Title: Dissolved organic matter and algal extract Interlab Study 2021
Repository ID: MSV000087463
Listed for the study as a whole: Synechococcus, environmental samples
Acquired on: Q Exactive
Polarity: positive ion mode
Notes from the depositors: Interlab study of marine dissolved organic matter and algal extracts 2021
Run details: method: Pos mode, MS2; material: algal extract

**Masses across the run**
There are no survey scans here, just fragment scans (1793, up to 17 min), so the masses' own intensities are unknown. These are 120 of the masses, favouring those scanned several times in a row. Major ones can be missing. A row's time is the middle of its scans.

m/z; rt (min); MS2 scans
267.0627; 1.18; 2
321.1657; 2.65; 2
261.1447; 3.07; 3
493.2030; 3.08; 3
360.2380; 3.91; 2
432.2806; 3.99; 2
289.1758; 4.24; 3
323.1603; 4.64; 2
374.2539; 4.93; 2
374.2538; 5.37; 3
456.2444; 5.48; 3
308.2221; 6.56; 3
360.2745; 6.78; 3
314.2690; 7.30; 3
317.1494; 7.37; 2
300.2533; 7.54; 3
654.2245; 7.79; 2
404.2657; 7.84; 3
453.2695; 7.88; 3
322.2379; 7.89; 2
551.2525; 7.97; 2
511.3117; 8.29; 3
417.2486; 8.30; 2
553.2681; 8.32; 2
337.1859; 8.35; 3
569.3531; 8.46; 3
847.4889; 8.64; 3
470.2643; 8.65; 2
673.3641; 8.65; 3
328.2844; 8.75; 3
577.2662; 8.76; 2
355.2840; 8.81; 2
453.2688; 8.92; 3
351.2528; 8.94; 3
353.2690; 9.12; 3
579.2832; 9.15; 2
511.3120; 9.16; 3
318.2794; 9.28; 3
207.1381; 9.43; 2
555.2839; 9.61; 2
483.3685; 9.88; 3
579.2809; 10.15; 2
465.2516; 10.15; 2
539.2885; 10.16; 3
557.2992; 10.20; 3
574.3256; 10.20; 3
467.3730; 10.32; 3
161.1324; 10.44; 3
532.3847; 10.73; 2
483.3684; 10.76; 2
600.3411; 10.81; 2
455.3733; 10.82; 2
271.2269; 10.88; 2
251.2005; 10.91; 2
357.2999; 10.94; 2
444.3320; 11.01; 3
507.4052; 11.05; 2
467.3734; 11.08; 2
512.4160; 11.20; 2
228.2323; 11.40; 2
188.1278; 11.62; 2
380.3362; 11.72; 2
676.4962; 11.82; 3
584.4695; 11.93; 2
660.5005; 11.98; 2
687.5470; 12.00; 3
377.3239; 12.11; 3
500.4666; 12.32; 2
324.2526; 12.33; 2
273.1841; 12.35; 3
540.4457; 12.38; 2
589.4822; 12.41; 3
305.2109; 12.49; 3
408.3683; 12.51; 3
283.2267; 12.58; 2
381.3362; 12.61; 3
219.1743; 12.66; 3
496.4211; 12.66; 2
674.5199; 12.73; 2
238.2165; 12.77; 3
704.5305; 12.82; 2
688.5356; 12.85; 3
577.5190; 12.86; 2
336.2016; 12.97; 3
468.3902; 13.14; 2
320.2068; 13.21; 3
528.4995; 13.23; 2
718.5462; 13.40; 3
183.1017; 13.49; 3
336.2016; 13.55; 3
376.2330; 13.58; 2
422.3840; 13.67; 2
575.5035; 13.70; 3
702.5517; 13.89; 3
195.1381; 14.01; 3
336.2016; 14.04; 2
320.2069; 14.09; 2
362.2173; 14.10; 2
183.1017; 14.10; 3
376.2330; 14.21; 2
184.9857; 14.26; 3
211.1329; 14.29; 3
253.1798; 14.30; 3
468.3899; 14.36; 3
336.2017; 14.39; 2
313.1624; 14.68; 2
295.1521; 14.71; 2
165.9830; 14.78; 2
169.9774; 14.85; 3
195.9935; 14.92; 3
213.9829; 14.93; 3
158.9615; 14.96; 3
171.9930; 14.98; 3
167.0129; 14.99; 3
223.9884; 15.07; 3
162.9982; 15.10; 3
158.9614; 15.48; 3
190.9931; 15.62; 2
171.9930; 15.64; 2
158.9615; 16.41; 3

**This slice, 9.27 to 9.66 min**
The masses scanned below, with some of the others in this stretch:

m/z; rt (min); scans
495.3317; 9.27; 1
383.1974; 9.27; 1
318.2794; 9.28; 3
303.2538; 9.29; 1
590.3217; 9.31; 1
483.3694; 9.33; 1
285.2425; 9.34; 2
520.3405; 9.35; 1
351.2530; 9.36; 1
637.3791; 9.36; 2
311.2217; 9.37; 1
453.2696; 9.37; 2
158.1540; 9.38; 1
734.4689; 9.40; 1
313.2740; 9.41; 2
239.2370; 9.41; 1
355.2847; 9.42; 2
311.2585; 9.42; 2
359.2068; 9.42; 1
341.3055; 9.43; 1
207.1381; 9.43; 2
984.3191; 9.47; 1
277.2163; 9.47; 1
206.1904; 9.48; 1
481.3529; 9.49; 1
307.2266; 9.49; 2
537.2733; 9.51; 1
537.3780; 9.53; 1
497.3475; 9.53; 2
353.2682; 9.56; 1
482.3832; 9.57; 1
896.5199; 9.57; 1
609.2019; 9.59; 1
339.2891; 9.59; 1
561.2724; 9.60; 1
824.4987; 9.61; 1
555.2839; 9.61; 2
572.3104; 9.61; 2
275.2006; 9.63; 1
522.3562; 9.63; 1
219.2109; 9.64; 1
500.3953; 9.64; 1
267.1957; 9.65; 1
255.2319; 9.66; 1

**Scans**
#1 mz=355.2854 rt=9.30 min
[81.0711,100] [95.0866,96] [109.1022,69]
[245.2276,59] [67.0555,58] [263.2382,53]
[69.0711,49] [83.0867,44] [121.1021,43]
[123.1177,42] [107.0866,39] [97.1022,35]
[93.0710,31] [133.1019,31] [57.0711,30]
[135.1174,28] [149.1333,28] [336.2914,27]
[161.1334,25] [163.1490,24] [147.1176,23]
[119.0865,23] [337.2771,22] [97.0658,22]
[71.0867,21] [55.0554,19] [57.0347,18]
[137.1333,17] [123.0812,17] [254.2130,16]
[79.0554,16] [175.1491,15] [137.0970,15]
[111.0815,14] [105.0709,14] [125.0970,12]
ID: Likely formula C21H38O4 ([M+H]+, ion C21H39O4+). Confidence 0.96.
Peak assignments: 55.0554 = C4H7+ | 57.0347 = C3H5O+ | 57.0711 = C4H9+ | 67.0555 = C5H7+ | 69.0711 = C5H9+ | 71.0867 = C5H11+ | 79.0554 = C6H7+ | 81.0711 = C6H9+ | 83.0867 = C6H11+ | 93.0710 = C7H9+ | 95.0866 = C7H11+ | 97.0658 = C6H9O+ | 97.1022 = C7H13+ | 105.0709 = C8H9+ | 107.0866 = C8H11+ | 109.1022 = C8H13+ | 111.0815 = C7H11O+ | 119.0865 = C9H11+ | 137.1333 = C10H17+ | 147.1176 = C11H15+ | 149.1333 = C11H17+ | 161.1334 = C12H17+ | 163.1490 = C12H19+ | 175.1491 = C13H19+ | 245.2276 = C18H29+ | 263.2382 = C18H31O+ (C3H8O3 lost) | 337.2771 = C21H37O3+ (H2O lost)

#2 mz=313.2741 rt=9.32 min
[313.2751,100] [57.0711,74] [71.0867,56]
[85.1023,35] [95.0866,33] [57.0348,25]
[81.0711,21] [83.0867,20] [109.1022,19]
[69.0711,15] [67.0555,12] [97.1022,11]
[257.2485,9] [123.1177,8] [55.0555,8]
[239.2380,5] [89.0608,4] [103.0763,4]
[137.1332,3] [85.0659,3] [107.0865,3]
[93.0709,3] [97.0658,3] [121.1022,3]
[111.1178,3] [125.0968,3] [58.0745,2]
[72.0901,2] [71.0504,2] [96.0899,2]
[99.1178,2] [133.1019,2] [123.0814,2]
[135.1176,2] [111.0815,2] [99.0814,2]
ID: Likely the lipid MG 16:0 (C19H38O4, [M+H-H2O]+). Confidence 0.71.
Peak assignments: 55.0555 = C4H7+ | 57.0348 = C3H5O+ | 57.0711 = C4H9+ | 67.0555 = C5H7+ | 69.0711 = C5H9+ | 71.0867 = C5H11+ | 81.0711 = C6H9+ | 83.0867 = C6H11+ | 85.0659 = C5H9O+ | 85.1023 = C6H13+ | 93.0709 = C7H9+ | 95.0866 = C7H11+ | 97.1022 = C7H13+ | 103.0763 = C5H11O2+ | 107.0865 = C8H11+ | 109.1022 = C8H13+ | 137.1332 = C10H17+ | 239.2380 = C16H31O+ (C3H6O2 lost) | 257.2485 = C16H33O2+ (C3H4O lost) | 313.2751 = C19H37O3+ precursor

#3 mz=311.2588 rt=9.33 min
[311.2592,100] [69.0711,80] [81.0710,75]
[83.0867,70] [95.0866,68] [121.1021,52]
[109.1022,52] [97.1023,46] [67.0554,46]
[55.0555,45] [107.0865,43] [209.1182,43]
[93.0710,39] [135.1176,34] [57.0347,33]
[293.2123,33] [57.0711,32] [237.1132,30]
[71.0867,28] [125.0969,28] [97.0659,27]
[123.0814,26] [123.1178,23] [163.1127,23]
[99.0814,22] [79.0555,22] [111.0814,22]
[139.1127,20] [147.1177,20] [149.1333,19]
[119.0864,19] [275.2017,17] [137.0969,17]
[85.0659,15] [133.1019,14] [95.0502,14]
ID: A weak lead: MG 16:1, C19H36O4, [M+H-H2O]+. Confidence 0.51.
Peak assignments: 55.0555 = C4H7+ | 57.0347 = C3H5O+ | 57.0711 = C4H9+ | 67.0554 = C5H7+ | 69.0711 = C5H9+ | 71.0867 = C5H11+ | 79.0555 = C6H7+ | 81.0710 = C6H9+ | 83.0867 = C6H11+ | 85.0659 = C5H9O+ | 93.0710 = C7H9+ | 95.0502 = C6H7O+ | 95.0866 = C7H11+ | 97.0659 = C6H9O+ | 97.1023 = C7H13+ | 99.0814 = C6H11O+ | 107.0865 = C8H11+ | 109.1022 = C8H13+ | 111.0814 = C7H11O+ | 119.0864 = C9H11+ | 139.1127 = C9H15O+ | 147.1177 = C11H15+ | 149.1333 = C11H17+ | 163.1127 = C11H15O+ | 311.2592 = C19H35O3+ precursor

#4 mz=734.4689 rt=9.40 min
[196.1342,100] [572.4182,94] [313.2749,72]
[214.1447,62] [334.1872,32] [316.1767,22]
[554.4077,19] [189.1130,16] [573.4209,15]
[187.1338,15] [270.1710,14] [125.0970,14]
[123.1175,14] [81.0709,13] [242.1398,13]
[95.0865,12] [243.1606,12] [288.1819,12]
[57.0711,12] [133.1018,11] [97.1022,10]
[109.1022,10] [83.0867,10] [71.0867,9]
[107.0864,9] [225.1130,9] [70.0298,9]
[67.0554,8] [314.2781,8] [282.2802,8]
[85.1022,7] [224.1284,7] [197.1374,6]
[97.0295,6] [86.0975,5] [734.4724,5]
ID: Likely formula C37H67NO13 ([M+H]+, ion C37H68NO13+). Confidence 0.91.
Peak assignments: 57.0711 = C4H9+ | 67.0554 = C5H7+ | 70.0298 = C3H4NO+ | 71.0867 = C5H11+ | 81.0709 = C6H9+ | 83.0867 = C6H11+ | 85.1022 = C6H13+ | 86.0975 = C5H12N+ | 95.0865 = C7H11+ | 97.0295 = C5H5O2+ | 97.1022 = C7H13+ | 107.0864 = C8H11+ | 109.1022 = C8H13+ | 187.1338 = C10H19O3+ | 189.1130 = C9H17O4+ | 196.1342 = C11H18NO2+ | 214.1447 = C11H20NO3+ | 225.1130 = C12H17O4+ | 242.1398 = C12H20NO4+ | 243.1606 = C13H23O4+ | 270.1710 = C14H24NO4+ | 282.2802 = C18H36NO+ | 288.1819 = C14H26NO5+ | 313.2749 = C19H37O3+ | 316.1767 = C15H26NO6+ | 334.1872 = C15H28NO7+ | 554.4077 = C31H56NO7+ | 572.4182 = C31H58NO8+ | 734.4724 = C37H68NO13+ precursor

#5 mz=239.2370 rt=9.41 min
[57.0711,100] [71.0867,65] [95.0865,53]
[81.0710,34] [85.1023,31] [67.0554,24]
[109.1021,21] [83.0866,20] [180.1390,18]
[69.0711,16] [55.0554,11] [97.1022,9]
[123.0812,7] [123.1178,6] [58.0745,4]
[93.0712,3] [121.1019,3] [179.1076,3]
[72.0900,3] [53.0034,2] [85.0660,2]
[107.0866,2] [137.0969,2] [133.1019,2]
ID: Composition C16H31O+; not identified further. Confidence 1.00.
Peak assignments: 55.0554 = C4H7+ | 57.0711 = C4H9+ | 67.0554 = C5H7+ | 69.0711 = C5H9+ | 71.0867 = C5H11+ | 81.0710 = C6H9+ | 83.0866 = C6H11+ | 85.1023 = C6H13+ | 95.0865 = C7H11+ | 97.1022 = C7H13+ | 109.1021 = C8H13+

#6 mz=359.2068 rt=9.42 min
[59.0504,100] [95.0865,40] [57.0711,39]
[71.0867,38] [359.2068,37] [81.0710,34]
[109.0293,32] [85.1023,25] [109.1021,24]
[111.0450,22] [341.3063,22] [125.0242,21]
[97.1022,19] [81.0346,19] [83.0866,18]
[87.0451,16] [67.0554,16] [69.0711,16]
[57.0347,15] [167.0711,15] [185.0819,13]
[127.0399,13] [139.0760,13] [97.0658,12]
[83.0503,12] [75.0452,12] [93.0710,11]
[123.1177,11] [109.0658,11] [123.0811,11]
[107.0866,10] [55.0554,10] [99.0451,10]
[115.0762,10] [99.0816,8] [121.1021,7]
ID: Likely formula C18H30O7 ([M+H]+, ion C18H31O7+). Confidence 0.76.
Peak assignments: 55.0554 = C4H7+ | 57.0347 = C3H5O+ | 57.0711 = C4H9+ | 59.0504 = C3H7O+ | 67.0554 = C5H7+ | 69.0711 = C5H9+ | 71.0867 = C5H11+ | 75.0452 = C3H7O2+ | 81.0346 = C5H5O+ | 81.0710 = C6H9+ | 83.0503 = C5H7O+ | 83.0866 = C6H11+ | 85.1023 = C6H13+ | 87.0451 = C4H7O2+ | 93.0710 = C7H9+ | 95.0865 = C7H11+ | 97.0658 = C6H9O+ | 97.1022 = C7H13+ | 99.0451 = C5H7O2+ | 99.0816 = C6H11O+ | 107.0866 = C8H11+ | 109.0293 = C6H5O2+ | 109.0658 = C7H9O+ | 109.1021 = C8H13+ | 111.0450 = C6H7O2+ | 115.0762 = C6H11O2+ | 125.0242 = C6H5O3+ | 127.0399 = C6H7O3+ | 139.0760 = C8H11O2+ | 167.0711 = C9H11O3+ | 185.0819 = C9H13O4+ | 359.2068 = C18H31O7+ precursor

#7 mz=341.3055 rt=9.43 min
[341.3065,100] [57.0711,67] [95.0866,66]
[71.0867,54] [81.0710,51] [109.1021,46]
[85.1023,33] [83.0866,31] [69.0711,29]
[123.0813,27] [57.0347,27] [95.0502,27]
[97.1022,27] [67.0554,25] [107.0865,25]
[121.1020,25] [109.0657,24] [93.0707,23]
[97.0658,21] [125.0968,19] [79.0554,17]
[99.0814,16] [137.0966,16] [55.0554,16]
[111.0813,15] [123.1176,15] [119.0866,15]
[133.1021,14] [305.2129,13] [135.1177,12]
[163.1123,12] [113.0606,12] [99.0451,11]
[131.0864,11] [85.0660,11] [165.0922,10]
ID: Composition C21H41O3+; not identified further. Confidence 1.00.
Peak assignments: 55.0554 = C4H7+ | 57.0347 = C3H5O+ | 57.0711 = C4H9+ | 67.0554 = C5H7+ | 69.0711 = C5H9+ | 71.0867 = C5H11+ | 79.0554 = C6H7+ | 81.0710 = C6H9+ | 83.0866 = C6H11+ | 85.0660 = C5H9O+ | 85.1023 = C6H13+ | 93.0707 = C7H9+ | 95.0502 = C6H7O+ | 95.0866 = C7H11+ | 97.0658 = C6H9O+ | 97.1022 = C7H13+ | 99.0451 = C5H7O2+ | 99.0814 = C6H11O+ | 107.0865 = C8H11+ | 109.0657 = C7H9O+ | 109.1021 = C8H13+ | 111.0813 = C7H11O+ | 113.0606 = C6H9O2+ | 119.0866 = C9H11+ | 131.0864 = C10H11+ | 163.1123 = C11H15O+ | 341.3065 = C21H41O3+ precursor

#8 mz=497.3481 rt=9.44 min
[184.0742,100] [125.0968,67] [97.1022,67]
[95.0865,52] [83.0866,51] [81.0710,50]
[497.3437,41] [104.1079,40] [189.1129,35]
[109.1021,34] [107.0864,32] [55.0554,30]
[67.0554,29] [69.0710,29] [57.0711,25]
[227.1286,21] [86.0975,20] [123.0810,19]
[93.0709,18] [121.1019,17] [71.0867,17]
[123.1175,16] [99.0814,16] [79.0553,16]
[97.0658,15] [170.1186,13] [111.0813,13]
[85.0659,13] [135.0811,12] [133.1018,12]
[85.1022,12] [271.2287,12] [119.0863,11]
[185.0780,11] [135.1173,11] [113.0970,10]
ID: By mass alone: 170.1186 C9H16NO2+, 135.0811 C9H11O+, 119.0863 C9H11+, 113.0970 C7H13O+, 111.0813 C7H11O+, 109.1021 C8H13+, 107.0864 C8H11+, 104.1079 C5H14NO+, 99.0814 C6H11O+, 97.1022 C7H13+, 97.0658 C6H9O+, 95.0865 C7H11+, 93.0709 C7H9+, 86.0975 C5H12N+, 85.1022 C6H13+, 85.0659 C5H9O+, 83.0866 C6H11+, 81.0710 C6H9+, 79.0553 C6H7+, 69.0710 C5H9+. Possible markers: 104.1079 (choline).

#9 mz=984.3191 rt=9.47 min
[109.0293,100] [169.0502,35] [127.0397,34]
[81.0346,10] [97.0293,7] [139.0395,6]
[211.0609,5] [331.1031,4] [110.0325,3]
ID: [M+NH4]+ of C40H54O27; a weak lead is CC(=O)OCC1OC(OC2C(OC(C)=O)C(COC(C)=O)OC(OC3C(OC(C)=O)OC(COC(C)=O)C(OC(C)=O)C3OC(C)=O)C2OC(C)=O)C(OC(C)=O)C(OC(C)=O)C1OC(C)=O or something close to it. Confidence 0.52. Class: Organooxygen compounds.
Peak assignments: 81.0346 = C5H5O+ | 97.0293 = C5H5O2+ | 109.0293 = C6H5O2+ | 127.0397 = C6H7O3+ | 139.0395 = C7H7O3+ | 169.0502 = C8H9O4+ | 211.0609 = C10H11O5+

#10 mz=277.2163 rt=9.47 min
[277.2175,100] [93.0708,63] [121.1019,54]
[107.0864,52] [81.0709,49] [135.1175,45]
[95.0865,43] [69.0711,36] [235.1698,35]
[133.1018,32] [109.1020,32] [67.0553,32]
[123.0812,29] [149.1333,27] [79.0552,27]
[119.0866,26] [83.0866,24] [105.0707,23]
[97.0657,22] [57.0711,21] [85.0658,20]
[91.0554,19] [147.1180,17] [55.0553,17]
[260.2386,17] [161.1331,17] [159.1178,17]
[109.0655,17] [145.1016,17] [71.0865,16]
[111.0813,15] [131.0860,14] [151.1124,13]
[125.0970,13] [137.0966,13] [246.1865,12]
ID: Composition C18H29O2+; not identified further. Confidence 1.00.
Peak assignments: 55.0553 = C4H7+ | 57.0711 = C4H9+ | 67.0553 = C5H7+ | 69.0711 = C5H9+ | 71.0865 = C5H11+ | 79.0552 = C6H7+ | 81.0709 = C6H9+ | 83.0866 = C6H11+ | 85.0658 = C5H9O+ | 91.0554 = C7H7+ | 93.0708 = C7H9+ | 95.0865 = C7H11+ | 97.0657 = C6H9O+ | 105.0707 = C8H9+ | 107.0864 = C8H11+ | 109.0655 = C7H9O+ | 109.1020 = C8H13+ | 111.0813 = C7H11O+ | 119.0866 = C9H11+ | 131.0860 = C10H11+ | 145.1016 = C11H13+ | 147.1180 = C11H15+ | 149.1333 = C11H17+ | 151.1124 = C10H15O+ | 159.1178 = C12H15+ | 161.1331 = C12H17+ | 235.1698 = C15H23O2+ (C3H6 lost) | 277.2175 = C18H29O2+ precursor

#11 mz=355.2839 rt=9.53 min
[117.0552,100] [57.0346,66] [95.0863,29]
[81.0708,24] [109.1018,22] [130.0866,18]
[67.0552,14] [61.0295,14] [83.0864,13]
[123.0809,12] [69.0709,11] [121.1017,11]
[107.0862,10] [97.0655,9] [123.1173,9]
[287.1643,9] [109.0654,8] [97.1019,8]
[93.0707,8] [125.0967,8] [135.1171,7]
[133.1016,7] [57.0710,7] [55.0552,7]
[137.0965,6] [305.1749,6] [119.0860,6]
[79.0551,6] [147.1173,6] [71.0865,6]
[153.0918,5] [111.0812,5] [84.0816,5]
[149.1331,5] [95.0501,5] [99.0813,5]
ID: Likely formula C21H38O4 ([M+H]+, ion C21H39O4+). Confidence 0.75.
Peak assignments: 55.0552 = C4H7+ | 57.0346 = C3H5O+ | 57.0710 = C4H9+ | 61.0295 = C2H5O2+ | 67.0552 = C5H7+ | 69.0709 = C5H9+ | 71.0865 = C5H11+ | 79.0551 = C6H7+ | 81.0708 = C6H9+ | 83.0864 = C6H11+ | 93.0707 = C7H9+ | 95.0501 = C6H7O+ | 95.0863 = C7H11+ | 97.0655 = C6H9O+ | 97.1019 = C7H13+ | 99.0813 = C6H11O+ | 107.0862 = C8H11+ | 109.0654 = C7H9O+ | 109.1018 = C8H13+ | 111.0812 = C7H11O+ | 117.0552 = C5H9O3+ | 119.0860 = C9H11+ | 147.1173 = C11H15+ | 149.1331 = C11H17+ | 153.0918 = C9H13O2+

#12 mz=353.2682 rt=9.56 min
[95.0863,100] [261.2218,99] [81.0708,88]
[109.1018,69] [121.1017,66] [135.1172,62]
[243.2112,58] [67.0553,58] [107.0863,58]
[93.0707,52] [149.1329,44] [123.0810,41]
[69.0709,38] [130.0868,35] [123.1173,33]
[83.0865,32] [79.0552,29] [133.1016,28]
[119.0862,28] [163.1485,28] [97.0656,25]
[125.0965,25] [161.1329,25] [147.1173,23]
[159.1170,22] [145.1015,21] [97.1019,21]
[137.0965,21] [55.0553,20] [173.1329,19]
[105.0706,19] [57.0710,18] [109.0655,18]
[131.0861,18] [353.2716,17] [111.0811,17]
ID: Lipid MG 18:3 (C21H36O4, [M+H]+), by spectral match.
Peak assignments: 55.0553 = C4H7+ | 57.0710 = C4H9+ | 67.0553 = C5H7+ | 69.0709 = C5H9+ | 79.0552 = C6H7+ | 81.0708 = C6H9+ | 83.0865 = C6H11+ | 93.0707 = C7H9+ | 95.0863 = C7H11+ | 97.1019 = C7H13+ | 105.0706 = C8H9+ | 107.0863 = C8H11+ | 109.1018 = C8H13+ | 111.0811 = C7H11O+ | 119.0862 = C9H11+ | 131.0861 = C10H11+ | 145.1015 = C11H13+ | 147.1173 = C11H15+ | 149.1329 = C11H17+ | 159.1170 = C12H15+ | 161.1329 = C12H17+ | 163.1485 = C12H19+ | 173.1329 = C13H17+ | 353.2716 = C21H37O4+ precursor

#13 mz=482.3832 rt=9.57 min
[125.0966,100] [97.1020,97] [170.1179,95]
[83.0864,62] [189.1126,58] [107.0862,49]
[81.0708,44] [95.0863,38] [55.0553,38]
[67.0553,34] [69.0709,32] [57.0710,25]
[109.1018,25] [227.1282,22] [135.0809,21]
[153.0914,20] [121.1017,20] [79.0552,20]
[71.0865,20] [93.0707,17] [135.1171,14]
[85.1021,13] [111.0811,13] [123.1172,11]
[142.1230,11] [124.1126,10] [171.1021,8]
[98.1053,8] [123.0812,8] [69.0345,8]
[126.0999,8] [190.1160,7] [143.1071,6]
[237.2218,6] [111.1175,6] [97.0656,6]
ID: Composition C28H52NO5+; not identified further. This ion alone may not settle the call. Confidence 0.91.
Peak assignments: 55.0553 = C4H7+ | 57.0710 = C4H9+ | 67.0553 = C5H7+ | 69.0345 = C4H5O+ | 69.0709 = C5H9+ | 71.0865 = C5H11+ | 79.0552 = C6H7+ | 81.0708 = C6H9+ | 83.0864 = C6H11+ | 85.1021 = C6H13+ | 93.0707 = C7H9+ | 95.0863 = C7H11+ | 97.0656 = C6H9O+ | 97.1020 = C7H13+ | 107.0862 = C8H11+ | 109.1018 = C8H13+ | 111.0811 = C7H11O+ | 111.1175 = C8H15+ | 124.1126 = C8H14N+ | 135.0809 = C9H11O+ | 142.1230 = C8H16NO+ | 143.1071 = C8H15O2+ | 153.0914 = C9H13O2+ | 170.1179 = C9H16NO2+ | 171.1021 = C9H15O3+ | 189.1126 = C9H17O4+

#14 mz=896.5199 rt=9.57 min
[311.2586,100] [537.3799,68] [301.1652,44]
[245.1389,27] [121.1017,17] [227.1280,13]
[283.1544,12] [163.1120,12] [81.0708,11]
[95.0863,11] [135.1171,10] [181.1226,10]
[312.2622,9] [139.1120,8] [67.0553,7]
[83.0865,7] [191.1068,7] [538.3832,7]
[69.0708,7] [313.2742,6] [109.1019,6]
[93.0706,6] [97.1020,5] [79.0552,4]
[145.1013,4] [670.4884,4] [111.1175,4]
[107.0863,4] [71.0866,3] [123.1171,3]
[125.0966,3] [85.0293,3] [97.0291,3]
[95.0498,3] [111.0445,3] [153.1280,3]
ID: By mass alone: 109.1019 C8H13+, 97.1020 C7H13+, 95.0863 C7H11+, 93.0706 C7H9+, 83.0865 C6H11+, 81.0708 C6H9+, 69.0708 C5H9+, 67.0553 C5H7+.

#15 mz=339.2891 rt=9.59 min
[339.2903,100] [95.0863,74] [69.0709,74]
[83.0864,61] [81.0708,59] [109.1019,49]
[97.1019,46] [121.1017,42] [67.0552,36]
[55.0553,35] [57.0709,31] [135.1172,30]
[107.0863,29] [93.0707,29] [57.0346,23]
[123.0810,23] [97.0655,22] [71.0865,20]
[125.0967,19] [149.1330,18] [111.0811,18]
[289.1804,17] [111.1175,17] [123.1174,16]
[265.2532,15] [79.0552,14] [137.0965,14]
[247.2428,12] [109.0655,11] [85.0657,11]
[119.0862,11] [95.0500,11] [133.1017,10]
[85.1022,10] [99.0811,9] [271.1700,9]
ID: Composition C21H39O3+; not identified further. Confidence 1.00.
Peak assignments: 55.0553 = C4H7+ | 57.0346 = C3H5O+ | 57.0709 = C4H9+ | 67.0552 = C5H7+ | 69.0709 = C5H9+ | 71.0865 = C5H11+ | 79.0552 = C6H7+ | 81.0708 = C6H9+ | 83.0864 = C6H11+ | 85.0657 = C5H9O+ | 85.1022 = C6H13+ | 93.0707 = C7H9+ | 95.0500 = C6H7O+ | 95.0863 = C7H11+ | 97.0655 = C6H9O+ | 97.1019 = C7H13+ | 99.0811 = C6H11O+ | 107.0863 = C8H11+ | 109.0655 = C7H9O+ | 109.1019 = C8H13+ | 111.0811 = C7H11O+ | 111.1175 = C8H15+ | 119.0862 = C9H11+ | 149.1330 = C11H17+ | 247.2428 = C18H31+ (C3H8O3 lost) | 265.2532 = C18H33O+ (C3H6O2 lost) | 339.2903 = C21H39O3+ precursor

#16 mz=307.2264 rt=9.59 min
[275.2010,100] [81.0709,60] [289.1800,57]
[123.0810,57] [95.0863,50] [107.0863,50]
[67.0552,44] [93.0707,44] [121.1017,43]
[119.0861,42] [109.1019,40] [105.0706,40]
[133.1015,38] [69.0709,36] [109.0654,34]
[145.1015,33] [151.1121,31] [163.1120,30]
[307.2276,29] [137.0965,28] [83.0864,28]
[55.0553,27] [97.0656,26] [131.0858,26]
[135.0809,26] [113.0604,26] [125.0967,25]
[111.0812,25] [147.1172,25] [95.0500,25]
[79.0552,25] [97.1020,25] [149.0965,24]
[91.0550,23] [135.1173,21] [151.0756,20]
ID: Composition C19H31O3+; not identified further. Confidence 1.00.
Peak assignments: 55.0553 = C4H7+ | 67.0552 = C5H7+ | 69.0709 = C5H9+ | 79.0552 = C6H7+ | 81.0709 = C6H9+ | 83.0864 = C6H11+ | 91.0550 = C7H7+ | 93.0707 = C7H9+ | 95.0500 = C6H7O+ | 95.0863 = C7H11+ | 97.0656 = C6H9O+ | 97.1020 = C7H13+ | 105.0706 = C8H9+ | 107.0863 = C8H11+ | 109.0654 = C7H9O+ | 109.1019 = C8H13+ | 111.0812 = C7H11O+ | 113.0604 = C6H9O2+ | 119.0861 = C9H11+ | 131.0858 = C10H11+ | 135.0809 = C9H11O+ | 145.1015 = C11H13+ | 147.1172 = C11H15+ | 149.0965 = C10H13O+ | 151.0756 = C9H11O2+ | 151.1121 = C10H15O+ | 163.1120 = C11H15O+ | 307.2276 = C19H31O3+ precursor
Chance of each structure for C19H30O3 [M+H]+: 0.10 CCC=CCC1C(=O)C=CC1CCCCCCCC(=O)OC | 0.90 not listed

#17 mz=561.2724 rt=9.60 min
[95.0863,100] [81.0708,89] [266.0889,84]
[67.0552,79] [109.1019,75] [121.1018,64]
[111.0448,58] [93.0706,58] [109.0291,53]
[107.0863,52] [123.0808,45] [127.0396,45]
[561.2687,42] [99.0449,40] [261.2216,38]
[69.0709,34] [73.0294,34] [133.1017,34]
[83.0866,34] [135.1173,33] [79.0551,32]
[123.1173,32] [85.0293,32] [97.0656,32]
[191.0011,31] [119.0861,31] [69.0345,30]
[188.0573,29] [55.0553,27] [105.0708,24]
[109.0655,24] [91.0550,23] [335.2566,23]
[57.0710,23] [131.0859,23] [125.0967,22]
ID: Ion formula probably C27H45O10S+. Confidence 0.76.
Peak assignments: 55.0553 = C4H7+ | 57.0710 = C4H9+ | 67.0552 = C5H7+ | 69.0345 = C4H5O+ | 69.0709 = C5H9+ | 73.0294 = C3H5O2+ | 79.0551 = C6H7+ | 81.0708 = C6H9+ | 83.0866 = C6H11+ | 85.0293 = C4H5O2+ | 91.0550 = C7H7+ | 93.0706 = C7H9+ | 95.0863 = C7H11+ | 97.0656 = C6H9O+ | 99.0449 = C5H7O2+ | 105.0708 = C8H9+ | 107.0863 = C8H11+ | 109.0291 = C6H5O2+ | 109.0655 = C7H9O+ | 109.1019 = C8H13+ | 111.0448 = C6H7O2+ | 119.0861 = C9H11+ | 127.0396 = C6H7O3+ | 131.0859 = C10H11+

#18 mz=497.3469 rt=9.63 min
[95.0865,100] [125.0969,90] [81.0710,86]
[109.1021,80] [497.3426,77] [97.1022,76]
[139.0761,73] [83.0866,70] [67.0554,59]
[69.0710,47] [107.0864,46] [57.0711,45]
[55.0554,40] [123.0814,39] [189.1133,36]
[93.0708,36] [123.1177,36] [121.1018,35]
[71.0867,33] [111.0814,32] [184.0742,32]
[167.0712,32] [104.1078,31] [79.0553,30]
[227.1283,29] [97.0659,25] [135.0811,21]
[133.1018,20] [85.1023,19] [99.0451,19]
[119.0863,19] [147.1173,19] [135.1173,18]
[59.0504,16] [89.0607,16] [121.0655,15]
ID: By mass alone: 147.1173 C11H15+, 135.0811 C9H11O+, 121.0655 C8H9O+, 119.0863 C9H11+, 111.0814 C7H11O+, 109.1021 C8H13+, 107.0864 C8H11+, 104.1078 C5H14NO+, 99.0451 C5H7O2+, 97.1022 C7H13+, 97.0659 C6H9O+, 95.0865 C7H11+, 93.0708 C7H9+, 89.0607 C4H9O2+, 85.1023 C6H13+, 83.0866 C6H11+, 81.0710 C6H9+, 79.0553 C6H7+, 69.0710 C5H9+. Possible markers: 104.1078 (choline), 89.0607 (polyethylene glycol unit).

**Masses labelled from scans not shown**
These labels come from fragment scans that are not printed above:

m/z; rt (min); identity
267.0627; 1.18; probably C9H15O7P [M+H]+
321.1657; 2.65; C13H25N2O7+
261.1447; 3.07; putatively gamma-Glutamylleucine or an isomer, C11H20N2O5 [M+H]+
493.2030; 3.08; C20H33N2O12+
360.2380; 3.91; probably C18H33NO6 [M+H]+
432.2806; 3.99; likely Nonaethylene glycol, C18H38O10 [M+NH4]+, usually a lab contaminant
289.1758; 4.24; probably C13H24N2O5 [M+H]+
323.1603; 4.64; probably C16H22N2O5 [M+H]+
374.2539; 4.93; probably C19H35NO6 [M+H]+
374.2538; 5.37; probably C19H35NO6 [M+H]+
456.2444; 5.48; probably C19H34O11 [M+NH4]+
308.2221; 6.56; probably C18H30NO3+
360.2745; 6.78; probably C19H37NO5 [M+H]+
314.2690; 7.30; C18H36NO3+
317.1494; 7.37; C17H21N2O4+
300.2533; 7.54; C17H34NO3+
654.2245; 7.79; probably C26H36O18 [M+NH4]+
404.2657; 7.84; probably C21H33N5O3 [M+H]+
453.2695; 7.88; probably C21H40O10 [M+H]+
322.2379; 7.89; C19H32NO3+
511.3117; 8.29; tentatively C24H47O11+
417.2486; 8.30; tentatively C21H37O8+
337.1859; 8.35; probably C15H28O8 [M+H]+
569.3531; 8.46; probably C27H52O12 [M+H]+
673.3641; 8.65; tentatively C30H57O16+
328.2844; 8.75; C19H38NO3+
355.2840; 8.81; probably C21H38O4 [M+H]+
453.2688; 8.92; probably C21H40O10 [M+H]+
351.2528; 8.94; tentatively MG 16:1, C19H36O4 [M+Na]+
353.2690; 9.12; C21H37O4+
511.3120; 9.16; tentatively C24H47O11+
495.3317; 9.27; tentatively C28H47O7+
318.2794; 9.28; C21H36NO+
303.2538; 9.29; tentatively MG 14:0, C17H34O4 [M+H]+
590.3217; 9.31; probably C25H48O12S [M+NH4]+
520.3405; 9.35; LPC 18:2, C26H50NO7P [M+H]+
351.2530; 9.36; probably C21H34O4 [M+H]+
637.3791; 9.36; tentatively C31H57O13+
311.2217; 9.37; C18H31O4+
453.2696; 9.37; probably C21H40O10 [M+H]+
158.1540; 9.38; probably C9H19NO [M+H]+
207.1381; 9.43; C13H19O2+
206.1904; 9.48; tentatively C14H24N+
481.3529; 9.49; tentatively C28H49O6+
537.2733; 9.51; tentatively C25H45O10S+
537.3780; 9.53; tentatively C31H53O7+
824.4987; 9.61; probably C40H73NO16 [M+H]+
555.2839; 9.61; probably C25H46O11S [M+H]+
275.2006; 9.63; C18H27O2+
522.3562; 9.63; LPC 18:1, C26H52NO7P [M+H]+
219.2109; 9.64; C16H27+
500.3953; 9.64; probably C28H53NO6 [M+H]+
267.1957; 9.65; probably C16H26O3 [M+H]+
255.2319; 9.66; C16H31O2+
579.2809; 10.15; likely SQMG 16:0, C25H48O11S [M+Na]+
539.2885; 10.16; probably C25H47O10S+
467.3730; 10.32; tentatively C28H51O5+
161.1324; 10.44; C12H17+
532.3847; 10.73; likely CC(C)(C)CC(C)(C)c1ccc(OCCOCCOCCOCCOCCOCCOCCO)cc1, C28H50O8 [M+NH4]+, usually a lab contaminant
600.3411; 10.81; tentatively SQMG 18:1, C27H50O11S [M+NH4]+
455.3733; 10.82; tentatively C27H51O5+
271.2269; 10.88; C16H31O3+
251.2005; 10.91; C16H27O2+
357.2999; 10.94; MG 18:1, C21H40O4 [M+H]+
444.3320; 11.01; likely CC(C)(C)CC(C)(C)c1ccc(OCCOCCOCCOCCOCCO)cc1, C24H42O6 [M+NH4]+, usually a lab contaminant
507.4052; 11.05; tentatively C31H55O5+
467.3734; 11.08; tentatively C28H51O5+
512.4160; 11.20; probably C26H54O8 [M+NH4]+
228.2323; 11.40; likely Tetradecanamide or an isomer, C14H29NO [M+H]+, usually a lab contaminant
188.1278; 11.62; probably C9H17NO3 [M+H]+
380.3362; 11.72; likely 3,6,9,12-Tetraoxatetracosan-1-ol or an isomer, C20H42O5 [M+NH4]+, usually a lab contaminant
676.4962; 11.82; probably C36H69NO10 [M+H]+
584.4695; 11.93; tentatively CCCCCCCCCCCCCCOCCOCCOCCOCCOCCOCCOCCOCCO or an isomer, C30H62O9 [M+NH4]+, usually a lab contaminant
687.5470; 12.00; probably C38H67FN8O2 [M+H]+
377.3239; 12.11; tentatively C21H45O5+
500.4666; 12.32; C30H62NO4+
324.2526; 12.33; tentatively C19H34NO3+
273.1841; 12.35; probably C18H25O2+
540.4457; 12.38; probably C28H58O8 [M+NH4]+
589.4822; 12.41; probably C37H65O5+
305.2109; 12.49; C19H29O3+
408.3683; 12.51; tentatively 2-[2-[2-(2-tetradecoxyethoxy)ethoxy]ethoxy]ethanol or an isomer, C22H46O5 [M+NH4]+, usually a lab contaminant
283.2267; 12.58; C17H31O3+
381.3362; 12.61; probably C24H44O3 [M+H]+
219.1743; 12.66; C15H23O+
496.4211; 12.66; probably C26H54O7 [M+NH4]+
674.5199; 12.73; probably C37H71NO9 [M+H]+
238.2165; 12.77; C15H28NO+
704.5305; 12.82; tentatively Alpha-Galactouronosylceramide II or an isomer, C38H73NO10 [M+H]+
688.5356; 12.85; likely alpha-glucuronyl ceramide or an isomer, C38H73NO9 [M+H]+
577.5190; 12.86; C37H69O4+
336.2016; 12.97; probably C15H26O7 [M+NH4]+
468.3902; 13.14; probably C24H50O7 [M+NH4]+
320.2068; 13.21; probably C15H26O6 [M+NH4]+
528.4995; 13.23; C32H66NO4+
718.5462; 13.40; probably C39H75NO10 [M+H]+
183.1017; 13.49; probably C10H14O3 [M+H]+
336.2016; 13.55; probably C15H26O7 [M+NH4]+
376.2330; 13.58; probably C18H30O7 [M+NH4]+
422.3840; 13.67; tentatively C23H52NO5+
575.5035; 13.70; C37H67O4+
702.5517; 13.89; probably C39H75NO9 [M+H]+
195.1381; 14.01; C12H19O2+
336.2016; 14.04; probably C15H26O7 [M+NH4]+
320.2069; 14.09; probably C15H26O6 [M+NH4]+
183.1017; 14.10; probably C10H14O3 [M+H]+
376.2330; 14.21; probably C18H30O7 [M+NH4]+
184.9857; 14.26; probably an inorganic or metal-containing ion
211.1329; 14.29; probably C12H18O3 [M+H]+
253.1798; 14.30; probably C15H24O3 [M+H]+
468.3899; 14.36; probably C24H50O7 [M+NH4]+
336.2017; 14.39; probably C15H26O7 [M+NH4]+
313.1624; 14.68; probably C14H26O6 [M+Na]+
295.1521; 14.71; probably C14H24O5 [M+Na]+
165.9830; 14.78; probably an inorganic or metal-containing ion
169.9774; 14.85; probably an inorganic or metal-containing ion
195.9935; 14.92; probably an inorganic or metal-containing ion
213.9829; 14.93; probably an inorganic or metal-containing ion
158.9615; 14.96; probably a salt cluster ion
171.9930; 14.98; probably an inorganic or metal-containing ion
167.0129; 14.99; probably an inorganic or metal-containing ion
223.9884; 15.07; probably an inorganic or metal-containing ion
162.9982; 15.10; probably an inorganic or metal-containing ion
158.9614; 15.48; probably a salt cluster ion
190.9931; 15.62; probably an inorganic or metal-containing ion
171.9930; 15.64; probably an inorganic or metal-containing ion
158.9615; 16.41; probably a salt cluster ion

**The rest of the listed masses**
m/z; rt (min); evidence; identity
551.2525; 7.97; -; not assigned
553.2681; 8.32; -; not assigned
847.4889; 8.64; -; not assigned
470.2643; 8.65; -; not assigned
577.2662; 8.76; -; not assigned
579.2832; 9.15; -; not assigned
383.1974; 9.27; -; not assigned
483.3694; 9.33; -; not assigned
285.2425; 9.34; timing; probably [M+H-H2O]+ of the molecule that gives 303.2538 (tentatively MG 14:0)
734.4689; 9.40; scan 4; probably C37H67NO13 [M+H]+
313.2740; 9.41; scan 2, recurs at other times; likely MG 16:0, C19H38O4 [M+H-H2O]+ (perhaps background, or a peak's tail)
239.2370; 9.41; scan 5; C16H31O+
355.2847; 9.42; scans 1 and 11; probably C21H38O4 [M+H]+
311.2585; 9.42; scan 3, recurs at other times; tentatively MG 16:1, C19H36O4 [M+H-H2O]+ (perhaps background, or a peak's tail)
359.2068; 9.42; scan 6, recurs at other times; probably C18H30O7 [M+H]+ (perhaps background, or a peak's tail)
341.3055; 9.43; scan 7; C21H41O3+
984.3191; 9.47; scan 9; tentatively CC(=O)OCC1OC(OC2C(OC(C)=O)C(COC(C)=O)OC(OC3C(OC(C)=O)OC(COC(C)=O)C(OC(C)=O)C3OC(C)=O)C2OC(C)=O)C(OC(C)=O)C(OC(C)=O)C1OC(C)=O or an isomer, C40H54O27 [M+NH4]+
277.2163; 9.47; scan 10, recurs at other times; C18H29O2+ (perhaps background, or a peak's tail)
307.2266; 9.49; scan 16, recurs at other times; C19H31O3+ (perhaps background, or a peak's tail)
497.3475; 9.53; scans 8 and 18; not assigned
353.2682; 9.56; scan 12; putatively MG 18:3, C21H36O4 [M+H]+
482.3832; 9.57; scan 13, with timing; probably [M+H-H2O]+ of the molecule that gives 500.3953 (C28H53NO6)
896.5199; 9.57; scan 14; not assigned
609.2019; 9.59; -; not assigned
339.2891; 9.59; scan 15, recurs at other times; C21H39O3+ (perhaps background, or a peak's tail)
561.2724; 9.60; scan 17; tentatively C27H45O10S+
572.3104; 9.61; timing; probably [M+NH4]+ of the molecule that gives 555.2839 (C25H46O11S)
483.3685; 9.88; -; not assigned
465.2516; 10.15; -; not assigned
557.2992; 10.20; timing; probably [M+H]+ of the molecule that gives 579.2809 (likely SQMG 16:0)
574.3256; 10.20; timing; probably [M+NH4]+ of the molecule that gives 579.2809 (likely SQMG 16:0)
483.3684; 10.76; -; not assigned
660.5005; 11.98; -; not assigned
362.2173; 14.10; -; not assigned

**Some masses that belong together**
- At 9.29 min, 2 masses probably come from one molecule, tentatively MG 14:0 (C17H34O4): 303.2538 [M+H]+ and 285.2425 [M+H-H2O]+.
- At 9.61 min, 2 masses probably come from one molecule, C25H46O11S: 555.2839 [M+H]+ and 572.3104 [M+NH4]+.
- At 9.64 min, 2 masses probably come from one molecule, C28H53NO6: 500.3953 [M+H]+ and 482.3832 [M+H-H2O]+.
- At 10.15 min, 3 masses probably come from one molecule, likely SQMG 16:0 (C25H48O11S): 579.2809 [M+Na]+, 557.2992 [M+H]+ and 574.3256 [M+NH4]+.